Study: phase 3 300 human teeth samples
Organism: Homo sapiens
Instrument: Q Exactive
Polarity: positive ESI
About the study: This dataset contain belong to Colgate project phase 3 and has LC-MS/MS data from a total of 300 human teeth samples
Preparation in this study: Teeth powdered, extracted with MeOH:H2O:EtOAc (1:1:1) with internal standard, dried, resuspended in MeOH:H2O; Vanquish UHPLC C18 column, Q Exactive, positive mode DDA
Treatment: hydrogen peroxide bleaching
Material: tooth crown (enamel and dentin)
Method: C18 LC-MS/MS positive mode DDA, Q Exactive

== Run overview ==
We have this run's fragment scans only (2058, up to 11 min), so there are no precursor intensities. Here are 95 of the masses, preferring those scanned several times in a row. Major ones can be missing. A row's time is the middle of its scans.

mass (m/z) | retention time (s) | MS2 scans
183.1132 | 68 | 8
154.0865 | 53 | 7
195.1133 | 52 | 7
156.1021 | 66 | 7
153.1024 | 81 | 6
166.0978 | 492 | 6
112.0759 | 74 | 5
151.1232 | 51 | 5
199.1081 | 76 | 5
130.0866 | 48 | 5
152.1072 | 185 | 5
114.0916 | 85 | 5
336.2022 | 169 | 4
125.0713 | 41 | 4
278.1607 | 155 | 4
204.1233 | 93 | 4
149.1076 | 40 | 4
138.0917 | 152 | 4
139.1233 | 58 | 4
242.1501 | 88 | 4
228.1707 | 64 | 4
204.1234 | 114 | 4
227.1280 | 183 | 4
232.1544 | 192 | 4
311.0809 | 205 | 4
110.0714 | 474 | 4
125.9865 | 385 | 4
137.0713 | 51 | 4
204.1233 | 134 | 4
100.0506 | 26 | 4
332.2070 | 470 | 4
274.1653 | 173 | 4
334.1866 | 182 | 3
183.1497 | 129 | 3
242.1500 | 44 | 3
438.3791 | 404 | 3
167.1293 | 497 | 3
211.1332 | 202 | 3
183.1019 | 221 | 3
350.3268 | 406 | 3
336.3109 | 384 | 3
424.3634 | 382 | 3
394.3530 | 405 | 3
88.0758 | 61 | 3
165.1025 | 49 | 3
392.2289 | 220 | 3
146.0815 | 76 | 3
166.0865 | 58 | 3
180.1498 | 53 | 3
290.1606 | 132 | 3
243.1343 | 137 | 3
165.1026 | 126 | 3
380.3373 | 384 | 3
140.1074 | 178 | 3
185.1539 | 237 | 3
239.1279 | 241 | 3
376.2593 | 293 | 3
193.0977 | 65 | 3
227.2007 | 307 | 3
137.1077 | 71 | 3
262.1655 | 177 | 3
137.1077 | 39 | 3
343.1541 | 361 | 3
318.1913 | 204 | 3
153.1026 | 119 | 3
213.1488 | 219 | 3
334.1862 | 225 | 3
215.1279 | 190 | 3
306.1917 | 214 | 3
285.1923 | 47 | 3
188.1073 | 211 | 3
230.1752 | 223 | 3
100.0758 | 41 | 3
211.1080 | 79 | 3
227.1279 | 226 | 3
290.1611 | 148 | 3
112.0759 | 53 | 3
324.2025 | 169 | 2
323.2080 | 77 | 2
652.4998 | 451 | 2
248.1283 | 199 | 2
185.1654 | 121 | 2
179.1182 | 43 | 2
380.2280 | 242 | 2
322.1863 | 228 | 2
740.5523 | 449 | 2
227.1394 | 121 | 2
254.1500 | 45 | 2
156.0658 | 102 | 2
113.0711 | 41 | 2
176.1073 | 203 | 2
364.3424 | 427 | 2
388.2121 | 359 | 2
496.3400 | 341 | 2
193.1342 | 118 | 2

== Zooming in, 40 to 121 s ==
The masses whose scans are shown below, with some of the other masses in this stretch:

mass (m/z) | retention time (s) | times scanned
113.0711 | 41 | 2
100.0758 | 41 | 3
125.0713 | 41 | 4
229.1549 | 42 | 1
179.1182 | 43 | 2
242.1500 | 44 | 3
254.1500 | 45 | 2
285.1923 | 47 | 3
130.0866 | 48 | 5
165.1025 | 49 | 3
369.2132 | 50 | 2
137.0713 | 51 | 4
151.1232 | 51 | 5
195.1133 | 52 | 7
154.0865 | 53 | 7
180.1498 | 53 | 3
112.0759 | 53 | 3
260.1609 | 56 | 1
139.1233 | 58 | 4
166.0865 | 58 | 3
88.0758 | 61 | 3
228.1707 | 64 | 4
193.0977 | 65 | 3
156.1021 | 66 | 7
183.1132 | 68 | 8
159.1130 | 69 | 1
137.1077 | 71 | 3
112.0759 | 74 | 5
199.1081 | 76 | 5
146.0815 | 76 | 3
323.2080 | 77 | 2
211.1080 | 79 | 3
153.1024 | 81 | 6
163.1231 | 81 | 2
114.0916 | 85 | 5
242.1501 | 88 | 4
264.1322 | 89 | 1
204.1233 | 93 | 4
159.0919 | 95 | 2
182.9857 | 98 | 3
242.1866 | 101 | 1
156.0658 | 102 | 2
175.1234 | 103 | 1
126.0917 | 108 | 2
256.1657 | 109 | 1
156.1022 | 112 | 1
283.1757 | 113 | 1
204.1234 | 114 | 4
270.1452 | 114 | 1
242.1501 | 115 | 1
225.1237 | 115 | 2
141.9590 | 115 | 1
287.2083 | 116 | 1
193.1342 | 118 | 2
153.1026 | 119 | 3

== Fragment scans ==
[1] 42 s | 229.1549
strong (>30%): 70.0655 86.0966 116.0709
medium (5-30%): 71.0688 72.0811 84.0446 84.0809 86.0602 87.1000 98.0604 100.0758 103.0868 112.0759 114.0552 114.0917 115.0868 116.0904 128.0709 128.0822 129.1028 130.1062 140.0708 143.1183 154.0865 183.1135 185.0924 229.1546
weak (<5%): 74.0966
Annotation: Likely formula C11H20N2O3 ([M+H]+, ion C11H21N2O3+). Class: Carboxylic acids and derivatives.
Fragment ions:
- m/z 70.0655 C4H8N+
- m/z 72.0811 C4H10N+
- m/z 74.0966 C4H12N+
- m/z 84.0446 C4H6NO+
- m/z 84.0809 C5H10N+
- m/z 86.0602 C4H8NO+
- m/z 86.0966 C5H12N+
- m/z 98.0604 C5H8NO+
- m/z 100.0758 C5H10NO+
- m/z 103.0868 C4H11N2O+
- m/z 112.0759 C6H10NO+
- m/z 114.0552 C5H8NO2+
- m/z 114.0917 C6H12NO+
- m/z 115.0868 C5H11N2O+
- m/z 116.0709 C5H10NO2+
- m/z 128.0709 C6H10NO2+
- m/z 129.1028 C6H13N2O+
- m/z 140.0708 C7H10NO2+
- m/z 143.1183 C7H15N2O+
- m/z 154.0865 C8H12NO2+
- m/z 183.1135 C9H15N2O2+
- m/z 185.0924 C8H13N2O3+
- m/z 229.1546 C11H21N2O3+ precursor

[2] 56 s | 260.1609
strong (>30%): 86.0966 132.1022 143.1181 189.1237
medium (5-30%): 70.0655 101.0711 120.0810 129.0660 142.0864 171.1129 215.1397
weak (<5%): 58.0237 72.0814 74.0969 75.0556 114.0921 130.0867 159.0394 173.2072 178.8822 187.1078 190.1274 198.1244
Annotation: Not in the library, but it fragments like Gly-Ile (CCC(C)C(NC(=O)CN)C(=O)O) offset by +71.0371 = +C3H5NO. Formula C11H21N3O4, [M+H]+. The link is tentative.
Fragment ions:
- m/z 70.0655 C4H8N+
- m/z 72.0814 C4H10N+
- m/z 75.0556 C2H7N2O+
- m/z 86.0966 C5H12N+
- m/z 120.0810 C8H10N+
- m/z 130.0867 C6H12NO2+
- m/z 132.1022 C6H14NO2+
- m/z 143.1181 C7H15N2O+
- m/z 171.1129 C8H15N2O2+
- m/z 187.1078 C8H15N2O3+
- m/z 189.1237 C8H17N2O3+
- m/z 215.1397 C10H19N2O3+

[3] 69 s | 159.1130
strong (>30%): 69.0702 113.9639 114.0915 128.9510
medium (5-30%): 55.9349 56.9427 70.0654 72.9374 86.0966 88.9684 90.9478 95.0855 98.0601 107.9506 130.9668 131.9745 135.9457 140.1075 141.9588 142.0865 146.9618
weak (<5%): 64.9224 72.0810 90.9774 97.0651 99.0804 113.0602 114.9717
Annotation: Ion formula C7H15N2O2+; adduct and structure open.
Fragment ions:
- m/z 69.0702 C5H9+
- m/z 70.0654 C4H8N+
- m/z 72.0810 C4H10N+
- m/z 86.0966 C5H12N+
- m/z 97.0651 C6H9O+
- m/z 98.0601 C5H8NO+
- m/z 99.0804 C6H11O+
- m/z 113.0602 C6H9O2+
- m/z 114.0915 C6H12NO+
- m/z 142.0865 C7H12NO2+

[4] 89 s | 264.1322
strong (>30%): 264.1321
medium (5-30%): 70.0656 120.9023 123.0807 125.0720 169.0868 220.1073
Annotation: Ion formula C11H19N3NaO3+; adduct and structure open. Class: Carboxylic acids and derivatives. This ion alone may not settle the call.
Fragment ions:
- m/z 70.0656 C4H8N+
- m/z 123.0807 C8H11O+
- m/z 125.0720 C6H9N2O+
- m/z 169.0868 C9H13O3+
- m/z 264.1321 C11H19N3NaO3+ precursor

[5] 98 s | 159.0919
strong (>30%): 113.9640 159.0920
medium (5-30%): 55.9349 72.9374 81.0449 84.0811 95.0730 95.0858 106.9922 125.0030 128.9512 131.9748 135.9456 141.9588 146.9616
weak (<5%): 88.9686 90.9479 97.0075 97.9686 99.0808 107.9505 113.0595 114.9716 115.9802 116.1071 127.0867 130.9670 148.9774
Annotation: Likely formula C10H10N2 ([M+H]+, ion C10H11N2+).

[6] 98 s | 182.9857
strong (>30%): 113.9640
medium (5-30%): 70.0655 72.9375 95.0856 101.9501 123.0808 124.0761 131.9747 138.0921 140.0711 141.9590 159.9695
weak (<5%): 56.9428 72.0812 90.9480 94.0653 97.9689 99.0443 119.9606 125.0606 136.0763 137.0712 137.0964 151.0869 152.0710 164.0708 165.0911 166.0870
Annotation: Likely iron adduct ion: FeC5H7N2O2+.

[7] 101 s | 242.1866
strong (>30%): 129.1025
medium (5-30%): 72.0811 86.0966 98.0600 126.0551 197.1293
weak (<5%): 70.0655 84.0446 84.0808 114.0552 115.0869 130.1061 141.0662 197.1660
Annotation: Ion formula C12H24N3O2+; adduct and structure open. Class: Carboxylic acids and derivatives. A better scan would help confirm this.
Fragment ions:
- m/z 70.0655 C4H8N+
- m/z 72.0811 C4H10N+
- m/z 86.0966 C5H12N+
- m/z 98.0600 C5H8NO+
- m/z 126.0551 C6H8NO2+
- m/z 129.1025 C6H13N2O+
- m/z 197.1293 C10H17N2O2+
Candidates, with the chance of each:
- 0.08 isoleucyl-lysine, CCC(C)C(N)C(=O)NC(CCCCN)C(=O)O as [M+H-H2O]+
- 0.07 3-(4-aminobutyl)-6-(2-methylpropyl)piperazine-2,5-dione, CC(C)CC1NC(=O)C(CCCCN)NC1=O as [M+H]+
- 0.85 other

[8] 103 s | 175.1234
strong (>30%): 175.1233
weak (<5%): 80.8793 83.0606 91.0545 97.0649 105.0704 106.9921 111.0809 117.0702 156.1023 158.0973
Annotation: Likely formula C11H14N2 ([M+H]+, ion C11H15N2+).
Fragment ions:
- m/z 83.0606 C4H7N2+
- m/z 91.0545 C7H7+
- m/z 105.0704 C8H9+
- m/z 117.0702 C9H9+
- m/z 158.0973 C11H12N+
- m/z 175.1233 C11H15N2+ precursor

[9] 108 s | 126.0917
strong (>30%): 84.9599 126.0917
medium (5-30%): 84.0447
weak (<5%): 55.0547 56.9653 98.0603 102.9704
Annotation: Ion formula C7H12NO+; adduct and structure open. A better scan would help confirm this. Some main peaks are unassigned, so the spectrum may be mixed.

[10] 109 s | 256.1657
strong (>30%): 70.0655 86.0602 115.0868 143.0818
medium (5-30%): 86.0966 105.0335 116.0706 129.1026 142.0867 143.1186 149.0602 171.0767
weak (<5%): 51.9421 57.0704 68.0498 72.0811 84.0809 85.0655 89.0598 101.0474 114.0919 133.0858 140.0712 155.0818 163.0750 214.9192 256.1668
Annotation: Ion formula probably C12H22N3O3+. Class: Carboxylic acids and derivatives.
Fragment ions:
- m/z 70.0655 C4H8N+
- m/z 72.0811 C4H10N+
- m/z 84.0809 C5H10N+
- m/z 86.0602 C4H8NO+
- m/z 86.0966 C5H12N+
- m/z 105.0335 C7H5O+
- m/z 115.0868 C5H11N2O+
- m/z 116.0706 C5H10NO2+
- m/z 129.1026 C6H13N2O+
- m/z 142.0867 C7H12NO2+
- m/z 143.0818 C6H11N2O2+
- m/z 143.1186 C7H15N2O+
- m/z 149.0602 C9H9O2+
- m/z 155.0818 C7H11N2O2+
- m/z 171.0767 C7H11N2O3+
- m/z 256.1668 C12H22N3O3+ precursor

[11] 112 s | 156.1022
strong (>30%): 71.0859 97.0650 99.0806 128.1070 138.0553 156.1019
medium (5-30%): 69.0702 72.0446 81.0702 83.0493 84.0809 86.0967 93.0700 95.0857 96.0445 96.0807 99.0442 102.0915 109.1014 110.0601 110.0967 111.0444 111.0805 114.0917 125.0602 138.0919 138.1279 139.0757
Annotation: Likely formula C8H13NO2 ([M+H]+, ion C8H14NO2+).
Fragment ions:
- m/z 69.0702 C5H9+
- m/z 71.0859 C5H11+
- m/z 72.0446 C3H6NO+
- m/z 81.0702 C6H9+
- m/z 83.0493 C5H7O+
- m/z 84.0809 C5H10N+
- m/z 86.0967 C5H12N+
- m/z 93.0700 C7H9+
- m/z 95.0857 C7H11+
- m/z 96.0445 C5H6NO+
- m/z 96.0807 C6H10N+
- m/z 97.0650 C6H9O+
- m/z 99.0442 C5H7O2+
- m/z 99.0806 C6H11O+
- m/z 102.0915 C5H12NO+
- m/z 110.0601 C6H8NO+
- m/z 110.0967 C7H12N+
- m/z 111.0444 C6H7O2+
- m/z 111.0805 C7H11O+
- m/z 114.0917 C6H12NO+
- m/z 125.0602 C7H9O2+
- m/z 128.1070 C7H14NO+
- m/z 138.0919 C8H12NO+
- m/z 139.0757 C8H11O2+
- m/z 156.1019 C8H14NO2+ precursor

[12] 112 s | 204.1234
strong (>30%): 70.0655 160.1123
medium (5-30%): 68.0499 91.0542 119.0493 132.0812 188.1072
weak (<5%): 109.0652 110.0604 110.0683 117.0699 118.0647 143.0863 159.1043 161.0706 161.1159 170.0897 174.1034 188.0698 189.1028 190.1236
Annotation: Ion formula C9H18NO4+; adduct and structure open. A better scan would help confirm this.
Fragment ions:
- m/z 91.0542 C7H7+
- m/z 119.0493 C8H7O+

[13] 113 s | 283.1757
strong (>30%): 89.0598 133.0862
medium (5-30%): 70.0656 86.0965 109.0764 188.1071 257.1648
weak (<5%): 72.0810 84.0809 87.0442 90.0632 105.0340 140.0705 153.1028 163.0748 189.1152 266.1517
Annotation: Formula candidates: C13H23N4O3+, score 0.62. Top candidate: [M+H]+ of C13H22N4O3. If C13H23N4O3+: peaks explained: 188.1071 C12H14NO+, 163.0748 C10H11O2+, 109.0764 C6H9N2+, 86.0965 C5H12N+, 70.0656 C4H8N+.

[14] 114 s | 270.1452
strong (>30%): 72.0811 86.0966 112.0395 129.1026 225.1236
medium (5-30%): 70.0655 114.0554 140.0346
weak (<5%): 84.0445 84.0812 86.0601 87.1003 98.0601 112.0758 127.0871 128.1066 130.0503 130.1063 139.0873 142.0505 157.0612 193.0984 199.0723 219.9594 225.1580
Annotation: Ion formula probably C12H20N3O4+.
Fragment ions:
- m/z 70.0655 C4H8N+
- m/z 72.0811 C4H10N+
- m/z 86.0601 C4H8NO+
- m/z 86.0966 C5H12N+
- m/z 112.0395 C5H6NO2+
- m/z 114.0554 C5H8NO2+
- m/z 129.1026 C6H13N2O+
- m/z 140.0346 C6H6NO3+
- m/z 142.0505 C6H8NO3+
- m/z 225.1236 C11H17N2O3+

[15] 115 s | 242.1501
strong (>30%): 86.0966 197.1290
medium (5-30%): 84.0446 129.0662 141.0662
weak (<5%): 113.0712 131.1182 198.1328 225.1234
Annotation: Tentatively CC(C)CC1NC(=O)C(CCC(N)=O)NC1=O or a related isomer (C11H19N3O3, [M+H]+). Class: Carboxylic acids and derivatives.
Fragment ions:
- m/z 84.0446 C4H6NO+
- m/z 86.0966 C5H12N+
- m/z 129.0662 C5H9N2O2+
- m/z 141.0662 C6H9N2O2+
- m/z 197.1290 C10H17N2O2+

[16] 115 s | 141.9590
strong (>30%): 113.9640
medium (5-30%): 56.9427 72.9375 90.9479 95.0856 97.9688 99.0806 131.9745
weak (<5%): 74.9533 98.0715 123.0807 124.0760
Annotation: Likely iron adduct ion: FeC3H4NO2+.

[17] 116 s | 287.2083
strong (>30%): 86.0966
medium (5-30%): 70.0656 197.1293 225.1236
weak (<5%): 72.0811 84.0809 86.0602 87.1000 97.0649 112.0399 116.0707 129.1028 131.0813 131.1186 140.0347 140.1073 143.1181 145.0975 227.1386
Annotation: Formula candidates: C13H27N4O3+, score 0.33. By mass alone: 86.0966 C5H12N+, 70.0656 C4H8N+. Commonly read as 86.0966 (leucine or isoleucine immonium), though other structures fit.

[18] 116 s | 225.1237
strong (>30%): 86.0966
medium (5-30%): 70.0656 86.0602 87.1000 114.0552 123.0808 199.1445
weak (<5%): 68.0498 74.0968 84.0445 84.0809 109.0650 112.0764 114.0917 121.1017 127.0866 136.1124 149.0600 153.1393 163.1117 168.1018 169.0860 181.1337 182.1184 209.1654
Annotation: Elutes with scan 15, and together they fit one molecule, C11H19N3O3, as [M+H]+ there and [M+H-NH3]+ here. So this ion is probably C11H17N2O3+.
Fragment ions:
- m/z 70.0656 C4H8N+
- m/z 86.0602 C4H8NO+
- m/z 86.0966 C5H12N+
- m/z 109.0650 C7H9O+
- m/z 114.0552 C5H8NO2+
- m/z 114.0917 C6H12NO+
- m/z 123.0808 C8H11O+
- m/z 149.0600 C9H9O2+
- m/z 153.1393 C9H17N2+
- m/z 181.1337 C10H17N2O+
- m/z 182.1184 C10H16NO2+

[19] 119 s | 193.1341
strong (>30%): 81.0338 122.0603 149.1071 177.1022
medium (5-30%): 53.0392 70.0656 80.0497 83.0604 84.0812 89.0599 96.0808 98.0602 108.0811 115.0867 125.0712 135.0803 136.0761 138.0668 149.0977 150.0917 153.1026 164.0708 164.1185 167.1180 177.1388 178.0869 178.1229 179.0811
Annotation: Ion formula probably C11H17N2O+.
Fragment ions:
- m/z 53.0392 C4H5+
- m/z 70.0656 C4H8N+
- m/z 80.0497 C5H6N+
- m/z 81.0338 C5H5O+
- m/z 83.0604 C4H7N2+
- m/z 84.0812 C5H10N+
- m/z 96.0808 C6H10N+
- m/z 98.0602 C5H8NO+
- m/z 108.0811 C7H10N+
- m/z 115.0867 C5H11N2O+
- m/z 122.0603 C7H8NO+
- m/z 125.0712 C6H9N2O+
- m/z 135.0803 C9H11O+
- m/z 136.0761 C8H10NO+
- m/z 149.1071 C9H13N2+
- m/z 150.0917 C9H12NO+
- m/z 153.1026 C8H13N2O+
- m/z 167.1180 C9H15N2O+
- m/z 177.1022 C10H13N2O+

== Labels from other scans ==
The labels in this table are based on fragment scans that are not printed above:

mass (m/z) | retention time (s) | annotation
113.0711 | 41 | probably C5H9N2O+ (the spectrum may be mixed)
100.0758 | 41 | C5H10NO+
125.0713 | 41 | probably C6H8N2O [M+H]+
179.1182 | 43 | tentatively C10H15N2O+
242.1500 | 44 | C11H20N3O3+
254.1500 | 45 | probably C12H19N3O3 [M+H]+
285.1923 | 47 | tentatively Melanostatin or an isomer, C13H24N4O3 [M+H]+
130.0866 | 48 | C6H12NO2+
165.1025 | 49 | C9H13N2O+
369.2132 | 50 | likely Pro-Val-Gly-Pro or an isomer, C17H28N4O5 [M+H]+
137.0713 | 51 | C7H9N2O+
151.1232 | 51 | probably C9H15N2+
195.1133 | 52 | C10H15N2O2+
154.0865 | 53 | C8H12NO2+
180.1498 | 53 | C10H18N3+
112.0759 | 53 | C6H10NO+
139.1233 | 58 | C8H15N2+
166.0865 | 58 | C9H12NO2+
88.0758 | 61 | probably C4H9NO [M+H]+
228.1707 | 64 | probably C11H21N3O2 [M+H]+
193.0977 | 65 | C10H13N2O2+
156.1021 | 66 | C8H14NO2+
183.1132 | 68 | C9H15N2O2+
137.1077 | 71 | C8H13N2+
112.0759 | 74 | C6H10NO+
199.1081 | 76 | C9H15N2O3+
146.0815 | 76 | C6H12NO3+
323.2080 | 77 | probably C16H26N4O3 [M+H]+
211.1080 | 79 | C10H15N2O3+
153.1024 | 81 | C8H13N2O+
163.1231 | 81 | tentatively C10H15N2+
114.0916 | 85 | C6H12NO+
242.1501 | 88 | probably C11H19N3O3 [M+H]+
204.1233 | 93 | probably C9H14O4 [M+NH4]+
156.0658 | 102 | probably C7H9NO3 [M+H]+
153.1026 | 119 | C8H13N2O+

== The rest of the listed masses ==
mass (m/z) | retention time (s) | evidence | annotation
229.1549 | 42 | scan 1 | probably C11H20N2O3 [M+H]+
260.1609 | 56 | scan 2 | probably C11H21N3O4 [M+H]+
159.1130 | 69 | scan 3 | C7H15N2O2+
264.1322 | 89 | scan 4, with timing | probably [M+Na]+ of the molecule that gives 242.1501 (C11H19N3O3)
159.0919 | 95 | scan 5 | probably C10H10N2 [M+H]+
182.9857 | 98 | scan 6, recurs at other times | probably an iron adduct ion (perhaps background, or a peak's tail)
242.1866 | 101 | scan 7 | probably C12H24N3O2+
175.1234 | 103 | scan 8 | probably C11H14N2 [M+H]+
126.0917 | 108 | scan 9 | probably C7H12NO+ (the spectrum may be mixed)
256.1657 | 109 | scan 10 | tentatively C12H22N3O3+
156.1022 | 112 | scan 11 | probably C8H13NO2 [M+H]+
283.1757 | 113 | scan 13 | unassigned
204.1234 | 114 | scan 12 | probably C9H18NO4+
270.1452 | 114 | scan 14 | tentatively C12H20N3O4+
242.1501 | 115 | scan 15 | tentatively CC(C)CC1NC(=O)C(CCC(N)=O)NC1=O or an isomer, C11H19N3O3 [M+H]+
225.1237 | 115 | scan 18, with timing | probably [M+H-NH3]+ of the molecule that gives 242.1501 (tentatively CC(C)CC1NC(=O)C(CCC(N)=O)NC1=O or an isomer)
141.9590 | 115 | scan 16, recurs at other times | probably an iron adduct ion (perhaps background, or a peak's tail)
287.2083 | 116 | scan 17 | unassigned
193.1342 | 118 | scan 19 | tentatively C11H17N2O+

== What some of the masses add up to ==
- At 88 s, 2 masses probably come from one molecule, C11H19N3O3: 242.1501 [M+H]+ and 264.1322 [M+Na]+.
- At 115 s, 2 masses probably come from one molecule, tentatively CC(C)CC1NC(=O)C(CCC(N)=O)NC1=O or an isomer (C11H19N3O3): 242.1501 [M+H]+ and 225.1237 [M+H-NH3]+.